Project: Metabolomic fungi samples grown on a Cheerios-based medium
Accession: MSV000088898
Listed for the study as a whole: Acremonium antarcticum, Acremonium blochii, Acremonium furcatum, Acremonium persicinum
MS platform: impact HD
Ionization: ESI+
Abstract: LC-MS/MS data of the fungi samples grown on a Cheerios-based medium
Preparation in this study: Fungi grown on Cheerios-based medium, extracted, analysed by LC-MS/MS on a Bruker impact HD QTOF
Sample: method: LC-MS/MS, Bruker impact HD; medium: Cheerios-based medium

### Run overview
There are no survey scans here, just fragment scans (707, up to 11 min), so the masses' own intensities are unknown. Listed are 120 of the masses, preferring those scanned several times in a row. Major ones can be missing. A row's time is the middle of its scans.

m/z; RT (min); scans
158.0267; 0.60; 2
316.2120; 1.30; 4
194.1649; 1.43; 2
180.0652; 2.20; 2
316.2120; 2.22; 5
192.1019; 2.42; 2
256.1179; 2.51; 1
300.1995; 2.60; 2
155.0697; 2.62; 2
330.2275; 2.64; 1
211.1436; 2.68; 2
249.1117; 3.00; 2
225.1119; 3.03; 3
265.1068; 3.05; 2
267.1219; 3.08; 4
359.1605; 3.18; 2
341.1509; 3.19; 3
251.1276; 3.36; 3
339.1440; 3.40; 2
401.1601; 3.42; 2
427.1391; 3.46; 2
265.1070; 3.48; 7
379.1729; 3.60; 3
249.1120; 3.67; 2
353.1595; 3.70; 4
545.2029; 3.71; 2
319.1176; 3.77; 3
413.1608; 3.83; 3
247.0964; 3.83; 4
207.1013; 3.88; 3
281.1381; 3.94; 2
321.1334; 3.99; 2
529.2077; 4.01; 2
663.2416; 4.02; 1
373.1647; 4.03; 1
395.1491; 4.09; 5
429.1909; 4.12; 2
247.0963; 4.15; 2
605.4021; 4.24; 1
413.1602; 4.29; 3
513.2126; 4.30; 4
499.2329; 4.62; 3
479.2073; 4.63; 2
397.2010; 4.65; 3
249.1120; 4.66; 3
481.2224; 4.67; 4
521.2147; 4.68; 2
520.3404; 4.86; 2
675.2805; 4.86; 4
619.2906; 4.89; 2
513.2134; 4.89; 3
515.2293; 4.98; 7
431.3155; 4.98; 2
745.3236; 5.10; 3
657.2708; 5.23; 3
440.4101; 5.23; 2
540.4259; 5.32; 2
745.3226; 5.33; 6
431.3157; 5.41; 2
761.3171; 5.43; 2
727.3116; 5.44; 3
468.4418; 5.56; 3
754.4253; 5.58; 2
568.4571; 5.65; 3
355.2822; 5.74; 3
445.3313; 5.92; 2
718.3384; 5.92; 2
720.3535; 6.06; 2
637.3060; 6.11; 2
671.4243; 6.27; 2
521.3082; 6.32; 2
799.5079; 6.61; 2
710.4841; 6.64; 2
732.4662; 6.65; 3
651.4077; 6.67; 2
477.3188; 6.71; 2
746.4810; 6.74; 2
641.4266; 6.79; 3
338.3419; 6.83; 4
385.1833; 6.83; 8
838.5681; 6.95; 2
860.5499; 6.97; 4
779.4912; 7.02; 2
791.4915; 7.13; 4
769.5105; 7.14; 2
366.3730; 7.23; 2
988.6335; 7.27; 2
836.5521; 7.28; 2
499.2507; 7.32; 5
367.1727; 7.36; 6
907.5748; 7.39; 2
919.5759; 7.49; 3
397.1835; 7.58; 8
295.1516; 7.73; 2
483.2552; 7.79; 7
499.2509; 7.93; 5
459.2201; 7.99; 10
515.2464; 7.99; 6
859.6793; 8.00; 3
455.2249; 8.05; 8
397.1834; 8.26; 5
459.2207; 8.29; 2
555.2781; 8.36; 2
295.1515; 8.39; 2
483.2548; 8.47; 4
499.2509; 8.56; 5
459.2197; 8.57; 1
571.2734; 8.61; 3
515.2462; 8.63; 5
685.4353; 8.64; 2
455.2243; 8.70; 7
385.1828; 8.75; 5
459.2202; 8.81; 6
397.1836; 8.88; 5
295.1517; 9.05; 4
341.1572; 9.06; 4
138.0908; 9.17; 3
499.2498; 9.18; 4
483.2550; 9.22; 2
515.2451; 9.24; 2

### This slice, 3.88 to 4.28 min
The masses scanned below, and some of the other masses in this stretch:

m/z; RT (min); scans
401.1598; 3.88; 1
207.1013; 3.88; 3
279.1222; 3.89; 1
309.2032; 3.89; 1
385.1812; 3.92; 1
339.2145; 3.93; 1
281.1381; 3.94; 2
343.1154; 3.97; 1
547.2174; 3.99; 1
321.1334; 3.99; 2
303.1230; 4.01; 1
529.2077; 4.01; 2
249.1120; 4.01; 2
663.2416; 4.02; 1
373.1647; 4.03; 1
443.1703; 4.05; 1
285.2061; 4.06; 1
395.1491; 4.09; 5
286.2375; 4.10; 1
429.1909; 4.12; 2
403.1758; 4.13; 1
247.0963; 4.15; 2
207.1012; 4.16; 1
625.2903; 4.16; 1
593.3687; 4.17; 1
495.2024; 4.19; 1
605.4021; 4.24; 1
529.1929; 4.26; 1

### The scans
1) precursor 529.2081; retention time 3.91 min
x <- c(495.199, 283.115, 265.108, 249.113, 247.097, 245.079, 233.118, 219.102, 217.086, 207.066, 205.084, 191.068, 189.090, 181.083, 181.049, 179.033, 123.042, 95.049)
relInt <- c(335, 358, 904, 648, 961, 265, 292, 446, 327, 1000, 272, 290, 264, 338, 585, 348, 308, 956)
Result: Tentative composition C28H33O10+. This ion alone may not settle the call.

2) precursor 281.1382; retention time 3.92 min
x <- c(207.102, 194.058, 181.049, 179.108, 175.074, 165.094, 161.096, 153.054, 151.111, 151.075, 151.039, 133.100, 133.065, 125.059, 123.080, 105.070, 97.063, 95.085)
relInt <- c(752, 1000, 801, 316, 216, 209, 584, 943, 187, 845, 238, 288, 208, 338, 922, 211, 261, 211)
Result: The ion is C15H21O5+. Confidence 0.98.
Peak assignments:
- 95.085 C7H11+
- 105.070 C8H9+
- 125.059 C7H9O2+
- 133.065 C9H9O+
- 133.100 C10H13+
- 151.039 C8H7O3+
- 151.075 C9H11O2+
- 151.111 C10H15O+
- 153.054 C8H9O3+
- 161.096 C11H13O+
- 175.074 C11H11O2+
- 181.049 C9H9O4+
- 194.058 C10H10O4+•
- 207.102 C12H15O3+ (loss of C3H6O2)

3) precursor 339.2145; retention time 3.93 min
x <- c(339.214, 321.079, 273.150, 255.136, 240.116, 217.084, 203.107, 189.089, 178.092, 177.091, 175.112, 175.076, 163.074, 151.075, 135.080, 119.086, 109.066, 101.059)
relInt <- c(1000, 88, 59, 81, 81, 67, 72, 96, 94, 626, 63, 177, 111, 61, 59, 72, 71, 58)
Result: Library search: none. No formula scored well. Low-mass fragments fit 119.086 C9H11+.

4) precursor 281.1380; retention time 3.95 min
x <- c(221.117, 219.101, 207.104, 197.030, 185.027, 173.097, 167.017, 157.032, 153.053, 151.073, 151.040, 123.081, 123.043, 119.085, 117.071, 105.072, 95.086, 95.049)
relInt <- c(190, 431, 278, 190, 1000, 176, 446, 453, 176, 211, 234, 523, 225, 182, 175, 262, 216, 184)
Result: C15H21O5+; most likely C15H20O5 as [M+H]+. No structure assigned.

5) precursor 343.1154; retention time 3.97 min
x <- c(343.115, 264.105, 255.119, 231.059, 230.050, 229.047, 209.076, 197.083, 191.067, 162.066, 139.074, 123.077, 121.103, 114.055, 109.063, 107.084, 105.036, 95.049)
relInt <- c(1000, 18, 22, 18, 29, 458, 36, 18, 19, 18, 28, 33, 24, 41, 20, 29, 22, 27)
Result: [M+Na]+ of C17H20O6; probably mycophenolic acid, COc1c(C)c2c(c(O)c1CC=C(C)CCC(=O)O)C(=O)OC2 or a near isomer. Confidence 0.89.
Ranked candidates for C17H20O6 [M+Na]+:
- mycophenolic acid, COc1c(C)c2c(c(O)c1CC=C(C)CCC(=O)O)C(=O)OC2 0.35
- CC(=CCc1c(O)c2c(c(C)c1CO)COC2=O)CCC(=O)O 0.09
- COc1c(C)c2c(c(O)c1CCC(C)=CCC(=O)O)C(=O)OC2 0.08
- COc1c(CC=C(C)CCC(=O)O)c(O)c(C)c2c1C(=O)OC2 0.06
- COc1c(C)c2c(c(O)c1CC=CCCCC(=O)O)C(=O)OC2 0.05
- something else 0.37
Peak assignments:
- 95.049 C6H7O+
- 109.063 C5H10NaO+
- 139.074 C8H11O2+
- 191.067 C9H12NaO3+
- 229.047 C11H10NaO4+
- 343.115 C17H20NaO6+ (precursor)

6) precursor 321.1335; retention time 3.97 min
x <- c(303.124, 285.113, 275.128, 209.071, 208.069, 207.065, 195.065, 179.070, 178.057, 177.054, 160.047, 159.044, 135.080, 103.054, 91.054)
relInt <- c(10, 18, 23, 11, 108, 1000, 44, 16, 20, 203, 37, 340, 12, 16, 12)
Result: Appears at about the same time as scan 5, and the two masses fit one molecule, C17H20O6, as [M+Na]+ there and [M+H]+ here. mycophenolic acid, C17H20O6, [M+H]+, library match (level 2). SMILES C1(=O)OCc2c(C)c(OC)c(CC=C(C)CCC(=O)O)c(O)c21.
Peak assignments:
- 135.080 C9H11O+
- 159.044 C10H7O2+
- 177.054 C10H9O3+
- 179.070 C10H11O3+
- 195.065 C10H11O4+ (piece *c1c(O)c2c(c(C)c1OC)COC2=O)
- 207.065 C11H11O4+ (piece *Cc1c(O)c2c(c(C)c1OC)COC2=O)
- 275.128 C16H19O4+ (loss of CH2O2)
- 285.113 C17H17O4+ (loss of 2 H2O)
- 303.124 C17H19O5+ (loss of H2O)

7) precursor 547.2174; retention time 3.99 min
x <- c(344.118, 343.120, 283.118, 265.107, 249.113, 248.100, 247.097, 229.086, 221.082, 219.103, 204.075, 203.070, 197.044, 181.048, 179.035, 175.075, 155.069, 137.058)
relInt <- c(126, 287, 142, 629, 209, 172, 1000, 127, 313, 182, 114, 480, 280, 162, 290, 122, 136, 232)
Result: The ion is C28H35O11+. Confidence 0.99.
Peak assignments:
- 155.069 C8H11O3+
- 175.075 C11H11O2+
- 181.048 C9H9O4+
- 197.044 C9H9O5+
- 203.070 C12H11O3+
- 221.082 C12H13O4+
- 229.086 C14H13O3+
- 247.097 C14H15O4+
- 265.107 C14H17O5+
- 283.118 C14H19O6+

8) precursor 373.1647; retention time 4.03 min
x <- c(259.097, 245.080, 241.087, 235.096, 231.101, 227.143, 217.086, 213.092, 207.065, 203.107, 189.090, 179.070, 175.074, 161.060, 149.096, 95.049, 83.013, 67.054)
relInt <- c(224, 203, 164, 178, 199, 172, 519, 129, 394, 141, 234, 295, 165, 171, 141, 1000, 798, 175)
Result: The ion is C21H25O6+. Confidence 1.00.
Peak assignments:
- 67.054 C5H7+
- 83.013 C4H3O2+
- 95.049 C6H7O+
- 149.096 C10H13O+
- 161.060 C10H9O2+
- 175.074 C11H11O2+
- 179.070 C10H11O3+
- 189.090 C12H13O2+
- 203.107 C13H15O2+
- 207.065 C11H11O4+
- 213.092 C14H13O2+
- 217.086 C13H13O3+
- 227.143 C16H19O+
- 231.101 C14H15O3+
- 235.096 C13H15O4+
- 241.087 C15H13O3+
- 245.080 C14H13O4+
- 259.097 C15H15O4+

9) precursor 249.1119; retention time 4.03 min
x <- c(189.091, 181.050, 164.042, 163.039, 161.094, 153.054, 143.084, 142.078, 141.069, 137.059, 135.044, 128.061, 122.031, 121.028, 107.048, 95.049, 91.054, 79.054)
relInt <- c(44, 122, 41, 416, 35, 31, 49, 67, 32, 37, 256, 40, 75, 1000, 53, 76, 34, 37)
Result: The ion is C14H17O4+. Confidence 1.00.
Peak assignments:
- 95.049 C6H7O+
- 107.048 C7H7O+
- 121.028 C7H5O2+
- 135.044 C8H7O2+
- 163.039 C9H7O3+ (loss of C5H10O)
- 181.050 C9H9O4+ (loss of C5H8)
- 189.091 C12H13O2+ (loss of C2H4O2)

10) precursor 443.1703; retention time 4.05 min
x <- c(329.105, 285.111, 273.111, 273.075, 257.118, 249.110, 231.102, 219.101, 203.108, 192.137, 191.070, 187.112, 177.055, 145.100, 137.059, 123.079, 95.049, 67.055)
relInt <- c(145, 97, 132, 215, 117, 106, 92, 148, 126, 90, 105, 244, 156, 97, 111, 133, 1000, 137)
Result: Tentative composition C24H27O8+. Confidence 0.78.
Peak assignments:
- 67.055 C5H7+
- 95.049 C6H7O+
- 177.055 C10H9O3+
- 187.112 C13H15O+
- 191.070 C11H11O3+
- 219.101 C13H15O3+
- 231.102 C14H15O3+
- 257.118 C16H17O3+
- 273.075 C15H13O5+
- 273.111 C16H17O4+
- 285.111 C17H17O4+

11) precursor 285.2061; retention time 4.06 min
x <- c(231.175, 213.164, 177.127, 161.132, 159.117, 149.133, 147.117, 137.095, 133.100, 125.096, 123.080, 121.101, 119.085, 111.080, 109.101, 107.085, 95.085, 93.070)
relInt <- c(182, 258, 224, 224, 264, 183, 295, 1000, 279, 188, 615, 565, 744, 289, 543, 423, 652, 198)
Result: C16H29O4+; most likely C16H28O4 as [M+H]+. No structure assigned. Confidence 0.76.
Peak assignments:
- 93.070 C7H9+
- 95.085 C7H11+
- 107.085 C8H11+
- 109.101 C8H13+
- 111.080 C7H11O+
- 119.085 C9H11+
- 121.101 C9H13+
- 125.096 C8H13O+
- 133.100 C10H13+
- 137.095 C9H13O+
- 147.117 C11H15+
- 149.133 C11H17+
- 213.164 C16H21+
- 231.175 C16H23O+ (loss of 3 H2O)

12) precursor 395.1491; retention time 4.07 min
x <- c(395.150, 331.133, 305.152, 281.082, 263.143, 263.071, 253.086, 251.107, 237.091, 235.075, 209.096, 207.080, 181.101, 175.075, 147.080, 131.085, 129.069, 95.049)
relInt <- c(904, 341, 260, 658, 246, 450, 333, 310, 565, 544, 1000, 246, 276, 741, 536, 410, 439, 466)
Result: Tentative composition C23H23O6+. Confidence 0.81.
Peak assignments:
- 95.049 C6H7O+
- 129.069 C10H9+
- 131.085 C10H11+
- 147.080 C10H11O+
- 175.075 C11H11O2+
- 181.101 C14H13+
- 207.080 C15H11O+
- 209.096 C15H13O+
- 235.075 C16H11O2+
- 237.091 C16H13O2+
- 251.107 C17H15O2+
- 253.086 C16H13O3+
- 263.071 C17H11O3+
- 263.143 C19H19O+
- 305.152 C21H21O2+ (loss of C2H2O4)
- 331.133 C22H19O3+ (loss of CH2O2 + H2O)
- 395.150 C23H23O6+ (precursor)

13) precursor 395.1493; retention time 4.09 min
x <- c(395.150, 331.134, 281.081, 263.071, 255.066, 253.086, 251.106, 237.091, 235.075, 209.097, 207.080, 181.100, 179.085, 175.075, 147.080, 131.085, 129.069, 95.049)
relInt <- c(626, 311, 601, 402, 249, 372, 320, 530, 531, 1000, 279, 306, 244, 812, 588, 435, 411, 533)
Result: Tentative composition C23H23O6+. Confidence 0.81.
Peak assignments:
- 95.049 C6H7O+
- 129.069 C10H9+
- 131.085 C10H11+
- 147.080 C10H11O+
- 175.075 C11H11O2+
- 179.085 C14H11+
- 181.100 C14H13+
- 207.080 C15H11O+
- 209.097 C15H13O+
- 235.075 C16H11O2+
- 237.091 C16H13O2+
- 251.106 C17H15O2+
- 253.086 C16H13O3+
- 255.066 C15H11O4+
- 263.071 C17H11O3+
- 281.081 C17H13O4+
- 395.150 C23H23O6+ (precursor)

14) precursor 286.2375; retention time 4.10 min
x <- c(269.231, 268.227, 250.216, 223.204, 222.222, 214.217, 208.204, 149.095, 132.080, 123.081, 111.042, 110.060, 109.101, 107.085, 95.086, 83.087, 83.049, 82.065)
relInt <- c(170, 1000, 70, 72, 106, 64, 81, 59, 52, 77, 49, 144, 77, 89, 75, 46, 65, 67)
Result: C16H32NO3+; most likely C16H31NO3 as [M+H]+. No structure assigned. Confidence 0.72.
Ranked candidates for C16H31NO3 [M+H]+:
- Cer d14:1/2:0, CCCCCCCCCC=CC(O)C(CO)N=C(C)O 0.19
- something else 0.81
Peak assignments:
- 82.065 C5H8N+
- 83.049 C5H7O+
- 95.086 C7H11+
- 107.085 C8H11+
- 109.101 C8H13+
- 110.060 C6H8NO+
- 132.080 C9H10N+
- 149.095 C10H13O+
- 214.217 C13H28NO+ (loss of C3H4O2)
- 222.222 C15H28N+ (loss of CH2O2 + H2O)
- 223.204 C15H27O+ (loss of CH5NO2)
- 250.216 C16H28NO+ (loss of 2 H2O)
- 268.227 C16H30NO2+ (loss of H2O)

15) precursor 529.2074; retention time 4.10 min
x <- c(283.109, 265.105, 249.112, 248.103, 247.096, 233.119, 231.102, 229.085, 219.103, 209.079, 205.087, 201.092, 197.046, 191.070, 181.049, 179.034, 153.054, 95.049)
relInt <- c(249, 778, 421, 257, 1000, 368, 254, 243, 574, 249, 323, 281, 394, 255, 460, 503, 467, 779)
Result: Possibly a dimer of the ion at 265.105. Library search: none. No formula scored well. Low-mass fragments fit 95.049 C6H7O+.

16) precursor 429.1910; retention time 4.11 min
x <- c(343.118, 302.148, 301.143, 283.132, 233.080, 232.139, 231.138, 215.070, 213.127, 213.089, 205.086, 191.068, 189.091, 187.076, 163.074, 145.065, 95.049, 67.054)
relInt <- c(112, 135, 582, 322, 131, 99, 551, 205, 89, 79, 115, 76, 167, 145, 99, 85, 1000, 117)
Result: Tentative composition C24H29O7+. Confidence 0.59.
Peak assignments:
- 67.054 C5H7+
- 95.049 C6H7O+
- 145.065 C10H9O+
- 189.091 C12H13O2+
- 205.086 C12H13O3+
- 213.089 C14H13O2+
- 213.127 C15H17O+
- 215.070 C13H11O3+
- 231.138 C15H19O2+
- 233.080 C13H13O4+
- 283.132 C18H19O3+
- 301.143 C18H21O4+
- 343.118 C19H19O6+ (loss of C5H10O)

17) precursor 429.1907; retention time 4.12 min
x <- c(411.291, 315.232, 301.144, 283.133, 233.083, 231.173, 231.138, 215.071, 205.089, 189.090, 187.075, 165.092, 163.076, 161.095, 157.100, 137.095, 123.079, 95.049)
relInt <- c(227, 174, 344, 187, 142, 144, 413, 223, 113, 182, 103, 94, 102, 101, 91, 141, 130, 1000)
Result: Tentative composition C24H29O7+. Confidence 0.60.
Peak assignments:
- 95.049 C6H7O+
- 137.095 C9H13O+
- 157.100 C12H13+
- 161.095 C11H13O+
- 163.076 C10H11O2+
- 187.075 C12H11O2+
- 189.090 C12H13O2+
- 215.071 C13H11O3+
- 231.138 C15H19O2+
- 231.173 C16H23O+
- 283.133 C18H19O3+
- 301.144 C18H21O4+

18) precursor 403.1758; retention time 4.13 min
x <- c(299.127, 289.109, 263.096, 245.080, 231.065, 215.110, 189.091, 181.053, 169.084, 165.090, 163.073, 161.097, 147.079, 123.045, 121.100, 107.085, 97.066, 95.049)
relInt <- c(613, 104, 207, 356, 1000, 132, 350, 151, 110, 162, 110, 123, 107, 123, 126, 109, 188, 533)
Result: The ion is C22H27O7+. Confidence 0.93.
Peak assignments:
- 95.049 C6H7O+
- 107.085 C8H11+
- 165.090 C10H13O2+
- 189.091 C12H13O2+
- 231.065 C13H11O4+
- 245.080 C14H13O4+
- 299.127 C18H19O4+

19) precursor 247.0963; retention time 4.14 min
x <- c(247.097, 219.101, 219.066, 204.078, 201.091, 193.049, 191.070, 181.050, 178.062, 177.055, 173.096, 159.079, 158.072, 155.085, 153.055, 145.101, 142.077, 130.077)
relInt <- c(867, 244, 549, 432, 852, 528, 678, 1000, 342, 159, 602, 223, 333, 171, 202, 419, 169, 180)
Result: The ion is C14H15O4+. Confidence 1.00.
Peak assignments:
- 130.077 C10H10+•
- 142.077 C11H10+•
- 145.101 C11H13+
- 153.055 C8H9O3+ (loss of C6H6O)
- 155.085 C12H11+ (loss of C2H4O4)
- 158.072 C11H10O+•
- 159.079 C11H11O+ (loss of C3H4O3)
- 173.096 C12H13O+ (loss of C2H2O3)
- 177.055 C10H9O3+ (loss of C4H6O)
- 178.062 C10H10O3+•
- 181.050 C9H9O4+ (loss of C5H6)
- 191.070 C11H11O3+ (loss of C3H4O)
- 193.049 C10H9O4+ (loss of C4H6)
- 201.091 C13H13O2+ (loss of CH2O2)
- 204.078 C12H12O3+•
- 219.066 C12H11O4+ (loss of C2H4)
- 219.101 C13H15O3+ (loss of CO)
- 247.097 C14H15O4+ (precursor)

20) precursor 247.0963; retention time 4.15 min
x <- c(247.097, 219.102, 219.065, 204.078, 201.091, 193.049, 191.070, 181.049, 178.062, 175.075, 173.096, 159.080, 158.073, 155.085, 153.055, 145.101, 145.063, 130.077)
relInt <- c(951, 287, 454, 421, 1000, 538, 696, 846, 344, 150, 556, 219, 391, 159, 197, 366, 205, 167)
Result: The ion is C14H15O4+. Confidence 1.00.
Peak assignments:
- 130.077 C10H10+•
- 145.101 C11H13+
- 153.055 C8H9O3+ (loss of C6H6O)
- 155.085 C12H11+ (loss of C2H4O4)
- 158.073 C11H10O+•
- 159.080 C11H11O+ (loss of C3H4O3)
- 173.096 C12H13O+ (loss of C2H2O3)
- 175.075 C11H11O2+ (loss of C3H4O2)
- 178.062 C10H10O3+•
- 181.049 C9H9O4+ (loss of C5H6)
- 191.070 C11H11O3+ (loss of C3H4O)
- 193.049 C10H9O4+ (loss of C4H6)
- 201.091 C13H13O2+ (loss of CH2O2)
- 204.078 C12H12O3+•
- 219.065 C12H11O4+ (loss of C2H4)
- 219.102 C13H15O3+ (loss of CO)
- 247.097 C14H15O4+ (precursor)

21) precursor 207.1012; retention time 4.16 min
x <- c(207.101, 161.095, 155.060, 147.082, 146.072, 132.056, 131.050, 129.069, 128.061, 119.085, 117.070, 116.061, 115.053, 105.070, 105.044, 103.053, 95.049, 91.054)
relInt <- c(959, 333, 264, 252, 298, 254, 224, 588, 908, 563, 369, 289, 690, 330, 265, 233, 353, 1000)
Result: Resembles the [M+H-H2O]+ spectrum of acremine A (CC(C)(O)C=CC1=CC(=O)C(C)(O)CC1O, m/z 209.1172); the precursor differs by -H2. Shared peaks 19, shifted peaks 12. That gives C12H15O3+. Treat the relationship as a lead only.
Peak assignments:
- 91.054 C7H7+
- 95.049 C6H7O+
- 103.053 C8H7+
- 105.070 C8H9+
- 115.053 C9H7+ (loss of C3H8O3)
- 117.070 C9H9+ (loss of C3H6O3)
- 119.085 C9H11+ (loss of C3H4O3)
- 128.061 C10H8+•
- 129.069 C10H9+ (loss of C2H6O3)
- 131.050 C9H7O+ (loss of C3H8O2)
- 132.056 C9H8O+•
- 146.072 C10H10O+•
- 161.095 C11H13O+ (loss of CH2O2)
- 207.101 C12H15O3+ (precursor)

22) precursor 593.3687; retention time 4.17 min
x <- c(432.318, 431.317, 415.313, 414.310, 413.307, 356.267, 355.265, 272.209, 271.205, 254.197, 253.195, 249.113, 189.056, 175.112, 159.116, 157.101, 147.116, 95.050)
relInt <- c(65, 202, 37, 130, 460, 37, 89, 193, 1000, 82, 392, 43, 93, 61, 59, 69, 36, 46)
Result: Tentatively CC1C2C(CC3C4CC=C5CC(O)CCC5(C)C4CCC32C)OC12CCC(C)(COC1OC(CO)C(O)C(O)C1O)O2 or a related isomer (C33H52O9, [M+H]+). Confidence 0.50.
Peak assignments:
- 95.050 C6H7O+
- 157.101 C12H13+
- 159.116 C12H15+
- 175.112 C12H15O+
- 249.113 C14H17O4+
- 253.195 C19H25+
- 271.205 C19H27O+
- 431.317 C27H43O4+

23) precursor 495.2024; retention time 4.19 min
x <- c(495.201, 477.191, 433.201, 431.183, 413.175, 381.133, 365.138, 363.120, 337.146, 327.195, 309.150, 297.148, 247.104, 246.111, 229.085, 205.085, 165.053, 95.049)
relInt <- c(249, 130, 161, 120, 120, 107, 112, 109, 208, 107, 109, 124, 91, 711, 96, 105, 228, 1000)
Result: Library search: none. No formula scored well. Losses from the precursor: H2O to 477.191, CH2O2 + H2O to 431.183.

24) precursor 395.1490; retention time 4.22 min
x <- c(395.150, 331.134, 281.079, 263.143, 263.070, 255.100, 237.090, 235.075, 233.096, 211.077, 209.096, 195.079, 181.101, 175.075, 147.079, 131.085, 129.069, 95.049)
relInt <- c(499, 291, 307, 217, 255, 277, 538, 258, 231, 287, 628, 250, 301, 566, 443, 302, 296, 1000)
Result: Tentative composition C23H23O6+. Confidence 0.81.
Peak assignments:
- 95.049 C6H7O+
- 129.069 C10H9+
- 131.085 C10H11+
- 147.079 C10H11O+
- 175.075 C11H11O2+
- 181.101 C14H13+
- 195.079 C14H11O+
- 209.096 C15H13O+
- 233.096 C17H13O+
- 235.075 C16H11O2+
- 237.090 C16H13O2+
- 255.100 C16H15O3+
- 263.070 C17H11O3+
- 263.143 C19H19O+
- 281.079 C17H13O4+
- 395.150 C23H23O6+ (precursor)

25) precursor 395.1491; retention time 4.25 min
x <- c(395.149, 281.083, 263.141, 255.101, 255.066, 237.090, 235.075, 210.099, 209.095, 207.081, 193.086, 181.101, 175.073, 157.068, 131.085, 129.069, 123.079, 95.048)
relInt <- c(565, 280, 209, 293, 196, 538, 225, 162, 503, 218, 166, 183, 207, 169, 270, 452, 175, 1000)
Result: Tentative composition C23H23O6+. Confidence 0.81.
Peak assignments:
- 95.048 C6H7O+
- 129.069 C10H9+
- 131.085 C10H11+
- 181.101 C14H13+
- 193.086 C11H13O3+
- 207.081 C15H11O+
- 209.095 C15H13O+
- 235.075 C16H11O2+
- 237.090 C16H13O2+
- 255.066 C15H11O4+
- 255.101 C16H15O3+
- 263.141 C19H19O+
- 395.149 C23H23O6+ (precursor)

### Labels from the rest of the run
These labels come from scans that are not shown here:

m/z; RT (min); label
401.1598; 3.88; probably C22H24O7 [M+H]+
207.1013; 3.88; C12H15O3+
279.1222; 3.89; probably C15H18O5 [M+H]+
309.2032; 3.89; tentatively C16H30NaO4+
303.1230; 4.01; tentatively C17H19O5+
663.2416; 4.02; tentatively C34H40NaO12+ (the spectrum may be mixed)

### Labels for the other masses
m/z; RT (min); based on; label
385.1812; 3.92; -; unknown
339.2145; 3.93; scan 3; unknown
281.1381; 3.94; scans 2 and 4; probably C15H20O5 [M+H]+
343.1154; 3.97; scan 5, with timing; probably [M+Na]+ of the molecule that gives 321.1334 (putatively mycophenolic acid)
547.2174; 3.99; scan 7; C28H35O11+
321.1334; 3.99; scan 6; putatively mycophenolic acid, C17H20O6 [M+H]+
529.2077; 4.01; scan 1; tentatively C28H33O10+
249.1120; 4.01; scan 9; C14H17O4+
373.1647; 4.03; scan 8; C21H25O6+
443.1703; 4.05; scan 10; tentatively C24H27O8+
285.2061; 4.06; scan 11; probably C16H28O4 [M+H]+
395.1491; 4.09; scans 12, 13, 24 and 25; tentatively C23H23O6+
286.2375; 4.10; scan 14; probably C16H31NO3 [M+H]+
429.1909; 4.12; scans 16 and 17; tentatively C24H29O7+
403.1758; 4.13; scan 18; C22H27O7+
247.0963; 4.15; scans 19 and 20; C14H15O4+
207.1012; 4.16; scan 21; C12H15O3+
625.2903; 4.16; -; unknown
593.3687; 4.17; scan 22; tentatively CC1C2C(CC3C4CC=C5CC(O)CCC5(C)C4CCC32C)OC12CCC(C)(COC1OC(CO)C(O)C(O)C1O)O2 or an isomer, C33H52O9 [M+H]+
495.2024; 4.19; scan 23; unknown
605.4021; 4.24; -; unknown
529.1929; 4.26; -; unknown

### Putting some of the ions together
- At 3.99 min, 2 masses probably come from one molecule, putatively mycophenolic acid (C17H20O6): 321.1334 [M+H]+ and 343.1154 [M+Na]+.